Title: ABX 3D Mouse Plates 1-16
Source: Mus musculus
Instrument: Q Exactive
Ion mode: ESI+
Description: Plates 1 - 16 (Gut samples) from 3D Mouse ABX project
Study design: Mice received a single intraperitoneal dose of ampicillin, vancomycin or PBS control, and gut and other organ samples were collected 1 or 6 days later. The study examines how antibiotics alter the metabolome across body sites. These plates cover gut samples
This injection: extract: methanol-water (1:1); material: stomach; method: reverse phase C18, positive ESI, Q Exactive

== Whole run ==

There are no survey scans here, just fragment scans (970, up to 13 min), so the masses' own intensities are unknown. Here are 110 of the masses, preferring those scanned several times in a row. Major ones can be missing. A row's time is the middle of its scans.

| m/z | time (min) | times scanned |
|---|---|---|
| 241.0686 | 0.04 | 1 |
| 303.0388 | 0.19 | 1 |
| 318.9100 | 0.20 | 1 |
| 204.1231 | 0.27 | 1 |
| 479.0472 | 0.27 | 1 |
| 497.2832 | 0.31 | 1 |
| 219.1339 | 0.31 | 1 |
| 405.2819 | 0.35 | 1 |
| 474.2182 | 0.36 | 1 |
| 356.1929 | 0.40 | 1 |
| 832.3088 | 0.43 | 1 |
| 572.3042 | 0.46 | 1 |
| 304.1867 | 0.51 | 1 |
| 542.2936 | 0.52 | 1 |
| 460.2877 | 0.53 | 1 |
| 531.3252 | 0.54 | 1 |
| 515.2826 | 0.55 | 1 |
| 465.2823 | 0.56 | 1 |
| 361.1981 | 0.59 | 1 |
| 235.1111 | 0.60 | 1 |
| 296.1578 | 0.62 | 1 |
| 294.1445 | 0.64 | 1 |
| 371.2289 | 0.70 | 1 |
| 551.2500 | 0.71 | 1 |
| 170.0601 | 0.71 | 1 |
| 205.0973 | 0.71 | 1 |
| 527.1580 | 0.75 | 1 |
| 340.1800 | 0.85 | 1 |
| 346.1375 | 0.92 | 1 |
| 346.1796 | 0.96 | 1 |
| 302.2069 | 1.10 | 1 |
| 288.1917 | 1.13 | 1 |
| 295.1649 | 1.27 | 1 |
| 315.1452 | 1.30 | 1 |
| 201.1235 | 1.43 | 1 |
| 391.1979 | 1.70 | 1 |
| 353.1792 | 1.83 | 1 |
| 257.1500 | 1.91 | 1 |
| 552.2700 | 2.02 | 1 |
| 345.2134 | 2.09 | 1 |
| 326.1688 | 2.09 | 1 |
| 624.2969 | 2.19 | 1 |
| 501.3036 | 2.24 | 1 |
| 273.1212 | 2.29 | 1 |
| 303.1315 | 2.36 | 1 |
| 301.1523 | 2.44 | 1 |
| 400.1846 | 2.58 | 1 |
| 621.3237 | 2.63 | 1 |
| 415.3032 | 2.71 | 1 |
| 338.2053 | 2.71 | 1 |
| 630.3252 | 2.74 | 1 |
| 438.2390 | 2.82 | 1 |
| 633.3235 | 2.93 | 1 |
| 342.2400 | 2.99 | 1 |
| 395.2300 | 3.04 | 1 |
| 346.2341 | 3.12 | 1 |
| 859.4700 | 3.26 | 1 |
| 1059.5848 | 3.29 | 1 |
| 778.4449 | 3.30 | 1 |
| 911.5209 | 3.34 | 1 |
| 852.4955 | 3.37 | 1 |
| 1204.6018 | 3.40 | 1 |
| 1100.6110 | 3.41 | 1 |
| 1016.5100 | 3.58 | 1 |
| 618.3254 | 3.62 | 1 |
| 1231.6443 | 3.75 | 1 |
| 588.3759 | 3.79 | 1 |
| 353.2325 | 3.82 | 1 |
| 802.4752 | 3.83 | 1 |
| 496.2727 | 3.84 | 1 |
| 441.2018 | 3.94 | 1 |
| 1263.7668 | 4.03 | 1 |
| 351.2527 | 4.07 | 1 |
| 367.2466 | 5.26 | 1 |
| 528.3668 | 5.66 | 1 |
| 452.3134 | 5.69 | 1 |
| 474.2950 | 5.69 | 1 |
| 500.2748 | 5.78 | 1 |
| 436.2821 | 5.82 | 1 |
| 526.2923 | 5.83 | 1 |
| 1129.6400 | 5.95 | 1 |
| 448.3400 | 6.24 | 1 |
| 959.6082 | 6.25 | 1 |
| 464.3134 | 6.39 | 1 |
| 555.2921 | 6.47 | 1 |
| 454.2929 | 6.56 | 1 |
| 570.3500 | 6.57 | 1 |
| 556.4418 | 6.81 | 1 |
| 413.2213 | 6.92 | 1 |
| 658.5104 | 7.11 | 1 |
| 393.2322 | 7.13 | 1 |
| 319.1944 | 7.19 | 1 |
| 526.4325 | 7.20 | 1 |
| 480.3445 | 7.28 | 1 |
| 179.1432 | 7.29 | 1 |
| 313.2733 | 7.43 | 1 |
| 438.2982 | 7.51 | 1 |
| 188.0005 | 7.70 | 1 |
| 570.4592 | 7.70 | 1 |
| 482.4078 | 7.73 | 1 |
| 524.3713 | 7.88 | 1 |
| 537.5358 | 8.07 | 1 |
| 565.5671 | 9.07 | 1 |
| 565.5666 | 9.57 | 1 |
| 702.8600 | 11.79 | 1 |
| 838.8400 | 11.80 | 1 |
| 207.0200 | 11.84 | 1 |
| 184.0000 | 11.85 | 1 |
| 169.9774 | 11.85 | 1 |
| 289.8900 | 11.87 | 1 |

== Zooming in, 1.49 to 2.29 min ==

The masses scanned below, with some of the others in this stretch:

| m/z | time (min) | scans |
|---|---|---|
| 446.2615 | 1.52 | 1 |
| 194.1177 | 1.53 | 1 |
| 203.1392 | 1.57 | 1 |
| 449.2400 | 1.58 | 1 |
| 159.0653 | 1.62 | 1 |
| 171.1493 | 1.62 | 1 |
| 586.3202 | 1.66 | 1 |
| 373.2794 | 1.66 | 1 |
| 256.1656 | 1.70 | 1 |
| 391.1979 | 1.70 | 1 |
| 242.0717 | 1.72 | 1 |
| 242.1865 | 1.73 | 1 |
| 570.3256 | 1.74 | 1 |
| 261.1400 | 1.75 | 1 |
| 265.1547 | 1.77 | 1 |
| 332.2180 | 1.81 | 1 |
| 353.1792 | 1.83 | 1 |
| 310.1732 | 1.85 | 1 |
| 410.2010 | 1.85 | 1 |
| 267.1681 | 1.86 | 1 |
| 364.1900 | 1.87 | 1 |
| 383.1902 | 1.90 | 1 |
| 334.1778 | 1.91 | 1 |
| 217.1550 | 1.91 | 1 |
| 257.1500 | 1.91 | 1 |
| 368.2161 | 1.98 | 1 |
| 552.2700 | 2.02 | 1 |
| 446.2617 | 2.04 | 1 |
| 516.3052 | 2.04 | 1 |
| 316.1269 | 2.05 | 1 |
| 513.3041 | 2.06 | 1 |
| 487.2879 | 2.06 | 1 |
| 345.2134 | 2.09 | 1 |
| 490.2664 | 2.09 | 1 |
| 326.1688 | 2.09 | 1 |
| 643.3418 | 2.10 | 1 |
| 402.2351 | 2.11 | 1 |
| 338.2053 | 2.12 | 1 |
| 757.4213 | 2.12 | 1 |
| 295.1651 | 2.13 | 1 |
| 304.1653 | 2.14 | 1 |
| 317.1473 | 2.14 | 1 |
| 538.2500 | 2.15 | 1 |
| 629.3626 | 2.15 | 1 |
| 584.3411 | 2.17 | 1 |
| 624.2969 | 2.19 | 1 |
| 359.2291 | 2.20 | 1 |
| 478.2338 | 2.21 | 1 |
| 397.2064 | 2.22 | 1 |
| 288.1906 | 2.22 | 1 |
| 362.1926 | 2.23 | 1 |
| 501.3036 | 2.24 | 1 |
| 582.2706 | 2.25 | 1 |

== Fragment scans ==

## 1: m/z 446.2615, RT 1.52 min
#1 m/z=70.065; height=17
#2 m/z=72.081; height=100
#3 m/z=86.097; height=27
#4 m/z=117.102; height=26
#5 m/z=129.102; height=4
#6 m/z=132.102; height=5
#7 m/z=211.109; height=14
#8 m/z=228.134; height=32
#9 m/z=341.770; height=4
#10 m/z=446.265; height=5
C19H36N5O7+; most likely C19H35N5O7 as [M+H]+. No structure assigned.
Peak formulas, by exact mass: 70.065 = C4H8N+; 72.081 = C4H10N+; 86.097 = C5H12N+; 117.102 = C5H13N2O+; 129.102 = C6H13N2O+; 132.102 = C6H14NO2+; 228.134 = C10H18N3O3+; 446.265 = precursor

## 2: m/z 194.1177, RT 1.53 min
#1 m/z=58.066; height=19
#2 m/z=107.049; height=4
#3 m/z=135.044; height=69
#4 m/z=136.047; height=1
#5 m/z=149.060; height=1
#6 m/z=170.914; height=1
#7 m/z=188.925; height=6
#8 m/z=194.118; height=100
[M]+ of C11H16NO2; best candidate, uncertain: (4-carboxyphenyl)methyl-trimethylazanium, C[N+](C)(C)Cc1ccc(C(=O)O)cc1.
Ranked candidates for C11H16NO2 [M]+: (4-carboxyphenyl)methyl-trimethylazanium, C[N+](C)(C)Cc1ccc(C(=O)O)cc1: 0.58; (3-carboxyphenyl)methyl-trimethylazanium, C[N+](C)(C)Cc1cccc(C(=O)O)c1: 0.06; something else: 0.36
Peak formulas, by exact mass: 58.066 = C3H8N+; 107.049 = C7H7O+ (C4H9NO lost); 135.044 = C8H7O2+ (C3H9N lost); 194.118 = precursor

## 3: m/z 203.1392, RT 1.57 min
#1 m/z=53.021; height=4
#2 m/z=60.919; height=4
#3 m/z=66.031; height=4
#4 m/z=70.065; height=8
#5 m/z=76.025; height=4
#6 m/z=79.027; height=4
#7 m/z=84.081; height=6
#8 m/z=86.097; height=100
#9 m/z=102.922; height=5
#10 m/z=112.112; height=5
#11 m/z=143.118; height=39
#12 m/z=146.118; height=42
[M+H]+ of C9H18N2O3; a weak lead is methyl (2S)-2-[(2-aminoacetyl)amino]-4-methylpentanoate, COC(=O)C(CC(C)C)NC(=O)CN or something close to it. Class: Carboxylic acids and derivatives.
Peak formulas, by exact mass: 70.065 = C4H8N+; 84.081 = C5H10N+; 86.097 = C5H12N+; 112.112 = C7H14N+ (C2H5NO3 lost); 143.118 = C7H15N2O+ (C2H4O2 lost); 146.118 = C7H16NO2+ (C2H3NO lost)

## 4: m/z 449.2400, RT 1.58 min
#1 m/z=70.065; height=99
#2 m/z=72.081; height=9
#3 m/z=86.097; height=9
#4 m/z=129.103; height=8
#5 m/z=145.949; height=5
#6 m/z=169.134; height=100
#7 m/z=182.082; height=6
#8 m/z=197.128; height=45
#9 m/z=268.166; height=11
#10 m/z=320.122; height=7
C22H33N4O6+; most likely C22H32N4O6 as [M+H]+. No structure assigned. Class: Polypeptides.
Ranked candidates for C22H32N4O6 [M+H]+: CC(NC(=O)C(NC(=O)C1CCCN1)C(C)C)C(=O)NC(Cc1ccc(O)cc1)C(=O)O (in silico): 0.22; something else: 0.78
Peak formulas, by exact mass: 70.065 = C4H8N+; 72.081 = C4H10N+; 86.097 = C5H12N+; 129.103 = C6H13N2O+; 169.134 = C9H17N2O+; 182.082 = C9H12NO3+; 197.128 = C10H17N2O2+; 268.166 = C13H22N3O3+

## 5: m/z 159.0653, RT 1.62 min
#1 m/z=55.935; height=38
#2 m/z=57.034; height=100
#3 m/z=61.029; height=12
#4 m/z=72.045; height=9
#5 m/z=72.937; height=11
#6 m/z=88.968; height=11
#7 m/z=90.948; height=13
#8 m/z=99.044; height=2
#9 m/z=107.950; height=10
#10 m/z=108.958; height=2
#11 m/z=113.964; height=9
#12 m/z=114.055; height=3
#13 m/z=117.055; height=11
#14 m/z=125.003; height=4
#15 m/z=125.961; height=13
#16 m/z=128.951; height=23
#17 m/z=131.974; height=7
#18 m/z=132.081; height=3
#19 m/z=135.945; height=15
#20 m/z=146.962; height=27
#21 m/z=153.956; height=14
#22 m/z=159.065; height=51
Best ion formula, uncertain: C7H11O4+.

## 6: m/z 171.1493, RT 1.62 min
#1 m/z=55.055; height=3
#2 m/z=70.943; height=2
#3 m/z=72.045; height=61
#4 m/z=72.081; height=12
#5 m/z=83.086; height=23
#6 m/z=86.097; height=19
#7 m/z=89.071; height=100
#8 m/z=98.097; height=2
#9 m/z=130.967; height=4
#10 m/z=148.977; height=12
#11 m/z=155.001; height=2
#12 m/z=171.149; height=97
C9H19N2O+; most likely C9H18N2O as [M+H]+. No structure assigned.
Ranked candidates for C9H18N2O [M+H]+: 3-Cyclohexyl-1,1-dimethylurea, CN(C)C(=O)NC1CCCCC1: 0.28; something else: 0.72
Peak formulas, by exact mass: 72.045 = C3H6NO+ (C6H13N lost); 72.081 = C4H10N+ (C5H9NO lost); 83.086 = C6H11+ (C3H8N2O lost); 86.097 = C5H12N+ (C4H7NO lost); 89.071 = C3H9N2O+ (C6H10 lost); 171.149 = precursor

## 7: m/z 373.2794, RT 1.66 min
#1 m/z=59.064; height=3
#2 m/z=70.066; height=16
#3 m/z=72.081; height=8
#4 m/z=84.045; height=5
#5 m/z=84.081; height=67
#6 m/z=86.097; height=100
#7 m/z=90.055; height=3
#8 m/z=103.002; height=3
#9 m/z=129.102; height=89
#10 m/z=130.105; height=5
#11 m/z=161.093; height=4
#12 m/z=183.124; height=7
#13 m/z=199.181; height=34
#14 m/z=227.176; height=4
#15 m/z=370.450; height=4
C18H37N4O4+; most likely C18H36N4O4 as [M+H]+. No structure assigned. Class: Polypeptides.
Ranked candidates for C18H36N4O4 [M+H]+: Lys-Leu-Leu, CC(C)CC(NC(=O)C(CC(C)C)NC(=O)C(N)CCCCN)C(=O)O: 0.08; Lys-Leu-Ile, CCC(C)C(NC(=O)C(CC(C)C)NC(=O)C(N)CCCCN)C(=O)O: 0.04; Lys-Ile-Leu, CCC(C)C(NC(=O)C(N)CCCCN)C(=O)NC(CC(C)C)C(=O)O: 0.04; Lys-Ile-Ile, CCC(C)C(NC(=O)C(NC(=O)C(N)CCCCN)C(C)CC)C(=O)O: 0.04; something else: 0.80
Peak formulas, by exact mass: 70.066 = C4H8N+; 72.081 = C4H10N+; 84.045 = C4H6NO+; 84.081 = C5H10N+; 86.097 = C5H12N+; 129.102 = C6H13N2O+; 183.124 = C8H15N4O+; 199.181 = C11H23N2O+; 227.176 = C12H23N2O2+

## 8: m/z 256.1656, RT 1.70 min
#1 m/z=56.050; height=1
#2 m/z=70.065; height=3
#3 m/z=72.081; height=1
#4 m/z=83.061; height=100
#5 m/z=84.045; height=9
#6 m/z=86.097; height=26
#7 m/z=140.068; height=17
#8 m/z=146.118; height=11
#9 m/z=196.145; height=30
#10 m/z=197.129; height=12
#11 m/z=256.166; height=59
Best ion formula, uncertain: C12H22N3O3+. This ion alone may not settle the call.
Peak formulas, by exact mass: 83.061 = C4H7N2+; 84.045 = C4H6NO+; 86.097 = C5H12N+; 146.118 = C7H16NO2+; 196.145 = C10H18N3O+ (C2H4O2 lost); 197.129 = C10H17N2O2+ (C2H5NO lost); 256.166 = precursor

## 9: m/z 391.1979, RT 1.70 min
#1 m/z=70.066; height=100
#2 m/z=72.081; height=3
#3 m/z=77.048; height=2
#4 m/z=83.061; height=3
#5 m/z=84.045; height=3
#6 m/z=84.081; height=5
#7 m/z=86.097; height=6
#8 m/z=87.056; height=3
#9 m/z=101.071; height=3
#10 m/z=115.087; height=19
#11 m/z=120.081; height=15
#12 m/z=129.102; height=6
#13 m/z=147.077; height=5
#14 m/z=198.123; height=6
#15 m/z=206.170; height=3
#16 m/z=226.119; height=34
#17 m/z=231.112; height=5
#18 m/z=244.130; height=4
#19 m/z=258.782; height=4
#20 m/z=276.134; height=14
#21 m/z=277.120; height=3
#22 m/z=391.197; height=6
[M+H]+ of C19H26N4O5; probably Pro-Gln-Phe, NC(=O)CCC(NC(=O)C1CCCN1)C(=O)NC(Cc1ccccc1)C(=O)O or a near isomer. Class: Carboxylic acids and derivatives.
Peak formulas, by exact mass: 70.066 = C4H8N+; 84.081 = C5H10N+; 86.097 = C5H12N+; 115.087 = C5H11N2O+; 120.081 = C8H10N+; 129.102 = C6H13N2O+; 147.077 = C5H11N2O3+; 198.123 = C9H16N3O2+; 226.119 = C10H16N3O3+; 231.112 = C13H15N2O2+; 276.134 = C14H18N3O3+; 391.197 = precursor

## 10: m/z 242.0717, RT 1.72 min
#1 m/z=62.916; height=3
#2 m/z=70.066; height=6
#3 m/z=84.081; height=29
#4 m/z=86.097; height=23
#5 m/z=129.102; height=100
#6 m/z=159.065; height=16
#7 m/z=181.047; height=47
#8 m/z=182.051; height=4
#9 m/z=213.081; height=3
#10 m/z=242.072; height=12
Formula: undetermined. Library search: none.

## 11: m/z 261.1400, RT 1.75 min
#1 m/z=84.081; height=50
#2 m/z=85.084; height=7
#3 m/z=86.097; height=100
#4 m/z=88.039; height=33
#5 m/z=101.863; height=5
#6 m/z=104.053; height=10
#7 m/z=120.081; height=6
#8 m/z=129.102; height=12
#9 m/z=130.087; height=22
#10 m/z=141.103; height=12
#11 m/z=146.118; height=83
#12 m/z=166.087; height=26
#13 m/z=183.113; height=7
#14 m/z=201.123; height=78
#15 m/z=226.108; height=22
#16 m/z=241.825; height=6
Small ions: 146.118 C7H16NO2+, 141.103 C7H13N2O+, 130.087 C6H12NO2+, 129.102 C6H13N2O+, 88.039 C3H6NO2+, 86.097 C5H12N+, 84.081 C5H10N+. Possible markers: 86.097 (leucine or isoleucine immonium), 84.081 (lysine or pipecolate immonium). Formula: undetermined. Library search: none.

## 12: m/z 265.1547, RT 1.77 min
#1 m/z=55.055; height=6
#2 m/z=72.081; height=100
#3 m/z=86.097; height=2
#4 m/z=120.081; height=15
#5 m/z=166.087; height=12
[M+H]+ of C14H20N2O3; probably Valylphenylalanine, CC(C)C(N)C(=O)NC(Cc1ccccc1)C(=O)O or a near isomer. Class: Carboxylic acids and derivatives.
Peak formulas, by exact mass: 55.055 = C4H7+; 72.081 = C4H10N+; 120.081 = C8H10N+; 166.087 = C9H12NO2+ (C5H9NO lost)

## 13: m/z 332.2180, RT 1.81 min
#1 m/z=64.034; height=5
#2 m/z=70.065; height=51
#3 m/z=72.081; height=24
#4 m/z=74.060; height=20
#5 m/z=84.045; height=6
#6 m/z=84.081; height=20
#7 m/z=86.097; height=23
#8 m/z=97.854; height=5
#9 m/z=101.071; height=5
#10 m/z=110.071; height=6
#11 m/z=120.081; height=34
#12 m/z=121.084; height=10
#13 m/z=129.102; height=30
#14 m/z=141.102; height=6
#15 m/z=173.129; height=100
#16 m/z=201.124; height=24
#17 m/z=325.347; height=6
C15H30N3O5+; most likely C15H29N3O5 as [M+H]+. No structure assigned.
Ranked candidates for C15H29N3O5 [M+H]+: Thr-Val-Ile, CCC(C)C(NC(=O)C(NC(=O)C(N)C(C)O)C(C)C)C(=O)O: 0.22; Thr-Val-Leu, CC(C)CC(NC(=O)C(NC(=O)C(N)C(C)O)C(C)C)C(=O)O: 0.12; something else: 0.66
Peak formulas, by exact mass: 70.065 = C4H8N+; 72.081 = C4H10N+; 74.060 = C3H8NO+; 84.045 = C4H6NO+; 84.081 = C5H10N+; 86.097 = C5H12N+; 101.071 = C4H9N2O+; 110.071 = C5H8N3+; 120.081 = C8H10N+; 129.102 = C6H13N2O+; 141.102 = C7H13N2O+; 173.129 = C8H17N2O2+; 201.124 = C9H17N2O3+

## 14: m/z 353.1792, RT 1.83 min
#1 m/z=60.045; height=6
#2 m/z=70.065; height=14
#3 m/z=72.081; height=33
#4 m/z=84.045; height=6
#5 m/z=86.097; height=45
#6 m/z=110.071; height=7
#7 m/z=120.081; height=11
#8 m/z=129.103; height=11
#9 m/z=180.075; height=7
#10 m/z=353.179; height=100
Best ion formula, uncertain: C20H25N4S+. This ion alone may not settle the call.
Peak formulas, by exact mass: 70.065 = C4H8N+; 72.081 = C4H10N+; 86.097 = C5H12N+; 110.071 = C5H8N3+; 120.081 = C8H10N+; 353.179 = precursor

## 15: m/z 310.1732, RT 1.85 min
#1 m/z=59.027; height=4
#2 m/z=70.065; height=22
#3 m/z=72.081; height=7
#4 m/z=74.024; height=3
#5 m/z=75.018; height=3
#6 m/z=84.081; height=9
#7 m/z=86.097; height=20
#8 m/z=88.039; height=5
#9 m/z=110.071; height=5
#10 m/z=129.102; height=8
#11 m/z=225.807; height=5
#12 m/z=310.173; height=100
Best ion formula, uncertain: C13H25N3NaO4+.
Peak formulas, by exact mass: 70.065 = C4H8N+; 72.081 = C4H10N+; 74.024 = C2H4NO2+; 84.081 = C5H10N+; 86.097 = C5H12N+; 88.039 = C3H6NO2+; 110.071 = C5H8N3+; 129.102 = C6H13N2O+; 310.173 = precursor

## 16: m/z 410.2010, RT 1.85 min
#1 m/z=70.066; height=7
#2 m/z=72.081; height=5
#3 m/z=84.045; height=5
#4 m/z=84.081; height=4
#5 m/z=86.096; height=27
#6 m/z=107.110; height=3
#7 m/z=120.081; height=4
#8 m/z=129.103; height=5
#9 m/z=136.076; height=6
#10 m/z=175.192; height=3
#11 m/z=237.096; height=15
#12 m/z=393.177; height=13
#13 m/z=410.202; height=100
Losses from the precursor: C12H20O10 to 86.096. Ranked ion formulas (unconfirmed): C17H32NO10+ 0.68. Assuming C17H32NO10+: assigned ions: 393.177 C17H29O10+, 237.096 C9H17O7+. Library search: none.

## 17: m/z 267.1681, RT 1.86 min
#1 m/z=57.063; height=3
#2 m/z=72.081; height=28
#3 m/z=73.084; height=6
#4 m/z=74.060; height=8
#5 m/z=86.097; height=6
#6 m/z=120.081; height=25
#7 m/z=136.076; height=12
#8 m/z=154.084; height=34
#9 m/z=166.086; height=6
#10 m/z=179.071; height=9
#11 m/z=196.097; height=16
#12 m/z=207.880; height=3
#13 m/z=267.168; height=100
C12H24N2NaO3+; most likely C12H24N2O3 as [M+Na]+. No structure assigned. Class: Carboxylic acids and derivatives.
Ranked candidates for C12H24N2O3 [M+Na]+: Leucylleucine, CC(C)CC(N)C(=O)NC(CC(C)C)C(=O)O: 0.21; Isoleucylisoleucine, CCC(C)C(N)C(=O)NC(C(=O)O)C(C)CC: 0.09; H-Ile-Leu-OH, CCC(C)C(N)C(=O)NC(CC(C)C)C(=O)O: 0.07; H-Leu-Ile-OH, CCC(C)C(NC(=O)C(N)CC(C)C)C(=O)O: 0.05; something else: 0.58
Peak formulas, by exact mass: 72.081 = C4H10N+; 74.060 = C3H8NO+; 86.097 = C5H12N+; 120.081 = C8H10N+; 136.076 = C8H10NO+; 154.084 = C6H13NNaO2+; 166.086 = C9H12NO2+; 267.168 = precursor

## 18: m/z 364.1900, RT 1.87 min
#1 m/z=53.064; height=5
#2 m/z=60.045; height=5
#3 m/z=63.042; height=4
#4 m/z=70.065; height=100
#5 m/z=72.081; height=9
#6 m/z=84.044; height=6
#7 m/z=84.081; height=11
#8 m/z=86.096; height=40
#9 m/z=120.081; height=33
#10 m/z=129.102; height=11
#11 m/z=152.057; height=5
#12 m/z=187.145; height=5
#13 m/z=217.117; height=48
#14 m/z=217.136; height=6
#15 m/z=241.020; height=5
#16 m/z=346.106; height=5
Small ions: 129.102 C6H13N2O+, 120.081 C8H10N+, 86.096 C5H12N+, 84.081 C5H10N+, 84.044 C4H6NO+, 72.081 C4H10N+, 70.065 C4H8N+, 60.045 C2H6NO+. Possible markers: 120.081 (phenylalanine immonium), 86.096 (leucine or isoleucine immonium), 70.065 (proline immonium). Formula: undetermined. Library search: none.

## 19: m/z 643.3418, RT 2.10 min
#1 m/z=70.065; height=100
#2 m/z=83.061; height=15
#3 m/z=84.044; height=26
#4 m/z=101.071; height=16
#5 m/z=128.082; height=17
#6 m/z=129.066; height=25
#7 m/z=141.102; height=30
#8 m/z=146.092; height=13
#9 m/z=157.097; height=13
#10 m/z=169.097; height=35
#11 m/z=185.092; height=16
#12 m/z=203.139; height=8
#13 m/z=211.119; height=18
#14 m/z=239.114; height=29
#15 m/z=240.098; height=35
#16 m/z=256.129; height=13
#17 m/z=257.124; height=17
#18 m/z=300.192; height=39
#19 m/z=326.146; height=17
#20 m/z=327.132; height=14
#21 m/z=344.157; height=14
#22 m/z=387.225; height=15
C27H47N8O10+; most likely C27H46N8O10 as [M+H]+. No structure assigned. Class: Polypeptides.
Peak formulas, by exact mass: 70.065 = C4H8N+; 83.061 = C4H7N2+; 84.044 = C4H6NO+; 101.071 = C4H9N2O+; 128.082 = C5H10N3O+; 129.066 = C5H9N2O2+; 141.102 = C7H13N2O+; 146.092 = C5H12N3O2+; 157.097 = C7H13N2O2+; 169.097 = C8H13N2O2+; 185.092 = C8H13N2O3+; 203.139 = C9H19N2O3+; 211.119 = C9H15N4O2+; 240.098 = C10H14N3O4+; 256.129 = C11H18N3O4+; 344.157 = C13H22N5O6+

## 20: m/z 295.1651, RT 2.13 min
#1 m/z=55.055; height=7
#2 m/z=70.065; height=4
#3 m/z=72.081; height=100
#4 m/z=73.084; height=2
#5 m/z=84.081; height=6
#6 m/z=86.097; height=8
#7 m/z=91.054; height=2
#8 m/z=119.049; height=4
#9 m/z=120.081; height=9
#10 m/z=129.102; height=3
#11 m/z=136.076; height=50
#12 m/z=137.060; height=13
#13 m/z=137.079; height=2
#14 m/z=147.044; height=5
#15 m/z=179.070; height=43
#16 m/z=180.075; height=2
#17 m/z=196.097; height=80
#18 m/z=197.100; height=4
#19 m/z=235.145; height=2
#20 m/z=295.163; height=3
[M+H]+ of C15H22N2O4; a weak lead is COC(=O)C(Cc1ccc(O)cc1)NC(=O)C(N)C(C)C or something close to it. Class: Carboxylic acids and derivatives.
Peak formulas, by exact mass: 55.055 = C4H7+; 70.065 = C4H8N+; 72.081 = C4H10N+; 84.081 = C5H10N+; 86.097 = C5H12N+; 119.049 = C8H7O+; 120.081 = C8H10N+; 136.076 = C8H10NO+; 137.060 = C8H9O2+; 147.044 = C9H7O2+; 179.070 = C10H11O3+; 196.097 = C10H14NO3+ (C5H9NO lost); 295.163 = precursor

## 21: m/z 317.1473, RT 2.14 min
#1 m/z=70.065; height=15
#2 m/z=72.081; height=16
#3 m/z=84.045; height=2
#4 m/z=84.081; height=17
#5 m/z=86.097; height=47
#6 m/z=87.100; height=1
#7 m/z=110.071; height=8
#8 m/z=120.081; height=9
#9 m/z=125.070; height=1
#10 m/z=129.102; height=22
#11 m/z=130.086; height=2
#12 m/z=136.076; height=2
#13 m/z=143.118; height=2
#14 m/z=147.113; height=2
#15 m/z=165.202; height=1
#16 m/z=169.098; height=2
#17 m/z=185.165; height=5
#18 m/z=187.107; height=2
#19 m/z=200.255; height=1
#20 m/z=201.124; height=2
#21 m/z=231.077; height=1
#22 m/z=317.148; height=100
Comes out with scan 20, and together they fit one molecule, C15H22N2O4, as [M+H]+ there and [M+Na]+ here. That would make the ion C15H22N2NaO4+.
Peak formulas, by exact mass: 70.065 = C4H8N+; 72.081 = C4H10N+; 84.045 = C4H6NO+; 84.081 = C5H10N+; 86.097 = C5H12N+; 120.081 = C8H10N+; 129.102 = C6H13N2O+; 136.076 = C8H10NO+; 147.113 = C6H15N2O2+; 317.148 = precursor

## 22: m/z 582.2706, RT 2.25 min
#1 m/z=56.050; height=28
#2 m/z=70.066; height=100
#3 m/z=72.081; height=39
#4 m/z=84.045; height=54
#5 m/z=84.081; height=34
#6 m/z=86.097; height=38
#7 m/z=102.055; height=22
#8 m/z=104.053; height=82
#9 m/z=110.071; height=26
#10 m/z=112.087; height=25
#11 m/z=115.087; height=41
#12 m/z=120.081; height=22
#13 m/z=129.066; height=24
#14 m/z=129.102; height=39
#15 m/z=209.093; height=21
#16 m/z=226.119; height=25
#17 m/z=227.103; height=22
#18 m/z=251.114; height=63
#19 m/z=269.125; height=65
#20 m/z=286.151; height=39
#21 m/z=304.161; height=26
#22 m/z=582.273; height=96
C25H40N7O7S+; most likely C25H39N7O7S as [M+H]+. No structure assigned. Class: Polypeptides.
Ranked candidates for C25H39N7O7S [M+H]+: CSCCC(NC(=O)C(CCCNC(=N)N)NC(=O)C(N)CCC(=O)O)C(=O)NC(Cc1ccccc1)C(=O)O (in silico): 0.23; something else: 0.77
Peak formulas, by exact mass: 56.050 = C3H6N+; 70.066 = C4H8N+; 72.081 = C4H10N+; 84.045 = C4H6NO+; 84.081 = C5H10N+; 86.097 = C5H12N+; 102.055 = C4H8NO2+; 104.053 = C4H10NS+; 110.071 = C5H8N3+; 112.087 = C5H10N3+; 115.087 = C5H11N2O+; 120.081 = C8H10N+; 129.066 = C5H9N2O2+; 129.102 = C6H13N2O+; 209.093 = C10H13N2O3+; 226.119 = C10H16N3O3+; 227.103 = C10H15N2O4+; 269.125 = C11H17N4O4+; 286.151 = C11H20N5O4+; 304.161 = C11H22N5O5+; 582.273 = precursor

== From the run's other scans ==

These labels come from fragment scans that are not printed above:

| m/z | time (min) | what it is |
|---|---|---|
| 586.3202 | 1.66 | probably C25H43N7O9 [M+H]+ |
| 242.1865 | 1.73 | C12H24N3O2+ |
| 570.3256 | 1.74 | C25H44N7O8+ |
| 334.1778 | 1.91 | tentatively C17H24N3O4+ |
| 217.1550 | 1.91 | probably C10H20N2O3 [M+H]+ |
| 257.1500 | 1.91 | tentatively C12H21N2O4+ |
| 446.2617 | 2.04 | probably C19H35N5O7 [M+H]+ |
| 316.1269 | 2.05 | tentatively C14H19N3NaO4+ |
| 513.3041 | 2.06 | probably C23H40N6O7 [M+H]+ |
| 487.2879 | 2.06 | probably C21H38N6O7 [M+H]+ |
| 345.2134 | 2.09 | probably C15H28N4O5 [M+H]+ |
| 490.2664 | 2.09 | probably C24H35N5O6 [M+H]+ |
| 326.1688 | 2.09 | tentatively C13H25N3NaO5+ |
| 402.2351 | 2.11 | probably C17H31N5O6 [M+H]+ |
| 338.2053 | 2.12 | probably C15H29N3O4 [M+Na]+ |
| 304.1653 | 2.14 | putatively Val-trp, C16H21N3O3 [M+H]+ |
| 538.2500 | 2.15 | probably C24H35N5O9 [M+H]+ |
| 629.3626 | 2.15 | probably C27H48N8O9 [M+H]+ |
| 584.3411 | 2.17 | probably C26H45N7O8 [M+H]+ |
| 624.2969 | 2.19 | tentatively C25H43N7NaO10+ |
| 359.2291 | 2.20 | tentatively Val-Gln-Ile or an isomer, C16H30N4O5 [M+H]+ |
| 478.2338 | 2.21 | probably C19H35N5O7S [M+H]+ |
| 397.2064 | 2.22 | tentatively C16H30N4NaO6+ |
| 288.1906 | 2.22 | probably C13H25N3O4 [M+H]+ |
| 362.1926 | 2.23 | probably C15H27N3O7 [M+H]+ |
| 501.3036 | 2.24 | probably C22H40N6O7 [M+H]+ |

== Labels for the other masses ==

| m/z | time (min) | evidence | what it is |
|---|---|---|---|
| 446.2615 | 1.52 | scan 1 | probably C19H35N5O7 [M+H]+ |
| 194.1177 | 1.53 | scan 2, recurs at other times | tentatively (4-carboxyphenyl)methyl-trimethylazanium, C11H16NO2 [M]+, usually a lab contaminant (perhaps background, or a peak's tail) |
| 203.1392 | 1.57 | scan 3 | tentatively methyl (2S)-2-[(2-aminoacetyl)amino]-4-methylpentanoate or an isomer, C9H18N2O3 [M+H]+ |
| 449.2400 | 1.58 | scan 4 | probably C22H32N4O6 [M+H]+ |
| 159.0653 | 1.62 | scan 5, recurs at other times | tentatively C7H11O4+ (perhaps background, or a peak's tail) |
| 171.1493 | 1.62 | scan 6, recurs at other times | probably C9H18N2O [M+H]+ (perhaps background, or a peak's tail) |
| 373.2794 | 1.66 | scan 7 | probably C18H36N4O4 [M+H]+ |
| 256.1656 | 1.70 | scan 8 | tentatively C12H22N3O3+ |
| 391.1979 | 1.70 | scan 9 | likely Pro-Gln-Phe or an isomer, C19H26N4O5 [M+H]+ |
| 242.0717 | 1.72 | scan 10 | unassigned |
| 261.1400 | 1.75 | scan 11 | unassigned |
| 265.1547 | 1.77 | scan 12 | likely Valylphenylalanine or an isomer, C14H20N2O3 [M+H]+ |
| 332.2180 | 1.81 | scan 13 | probably C15H29N3O5 [M+H]+ |
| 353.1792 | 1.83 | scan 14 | tentatively C20H25N4S+ |
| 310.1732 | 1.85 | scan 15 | tentatively C13H25N3NaO4+ |
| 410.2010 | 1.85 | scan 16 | unassigned |
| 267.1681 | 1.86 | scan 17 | probably C12H24N2O3 [M+Na]+ |
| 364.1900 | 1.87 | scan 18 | unassigned |
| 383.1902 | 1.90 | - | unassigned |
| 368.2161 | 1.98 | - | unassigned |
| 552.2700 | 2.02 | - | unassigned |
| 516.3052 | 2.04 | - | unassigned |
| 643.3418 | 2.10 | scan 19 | probably C27H46N8O10 [M+H]+ |
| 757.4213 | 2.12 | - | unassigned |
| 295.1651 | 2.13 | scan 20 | tentatively COC(=O)C(Cc1ccc(O)cc1)NC(=O)C(N)C(C)C or an isomer, C15H22N2O4 [M+H]+ |
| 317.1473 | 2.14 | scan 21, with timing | probably [M+Na]+ of the molecule that gives 295.1651 (tentatively COC(=O)C(Cc1ccc(O)cc1)NC(=O)C(N)C(C)C or an isomer) |
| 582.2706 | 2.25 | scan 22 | probably C25H39N7O7S [M+H]+ |

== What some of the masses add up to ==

- At 2.13 min, 2 masses probably come from one molecule, tentatively COC(=O)C(Cc1ccc(O)cc1)NC(=O)C(N)C(C)C or an isomer (C15H22N2O4): 295.1651 [M+H]+ and 317.1473 [M+Na]+.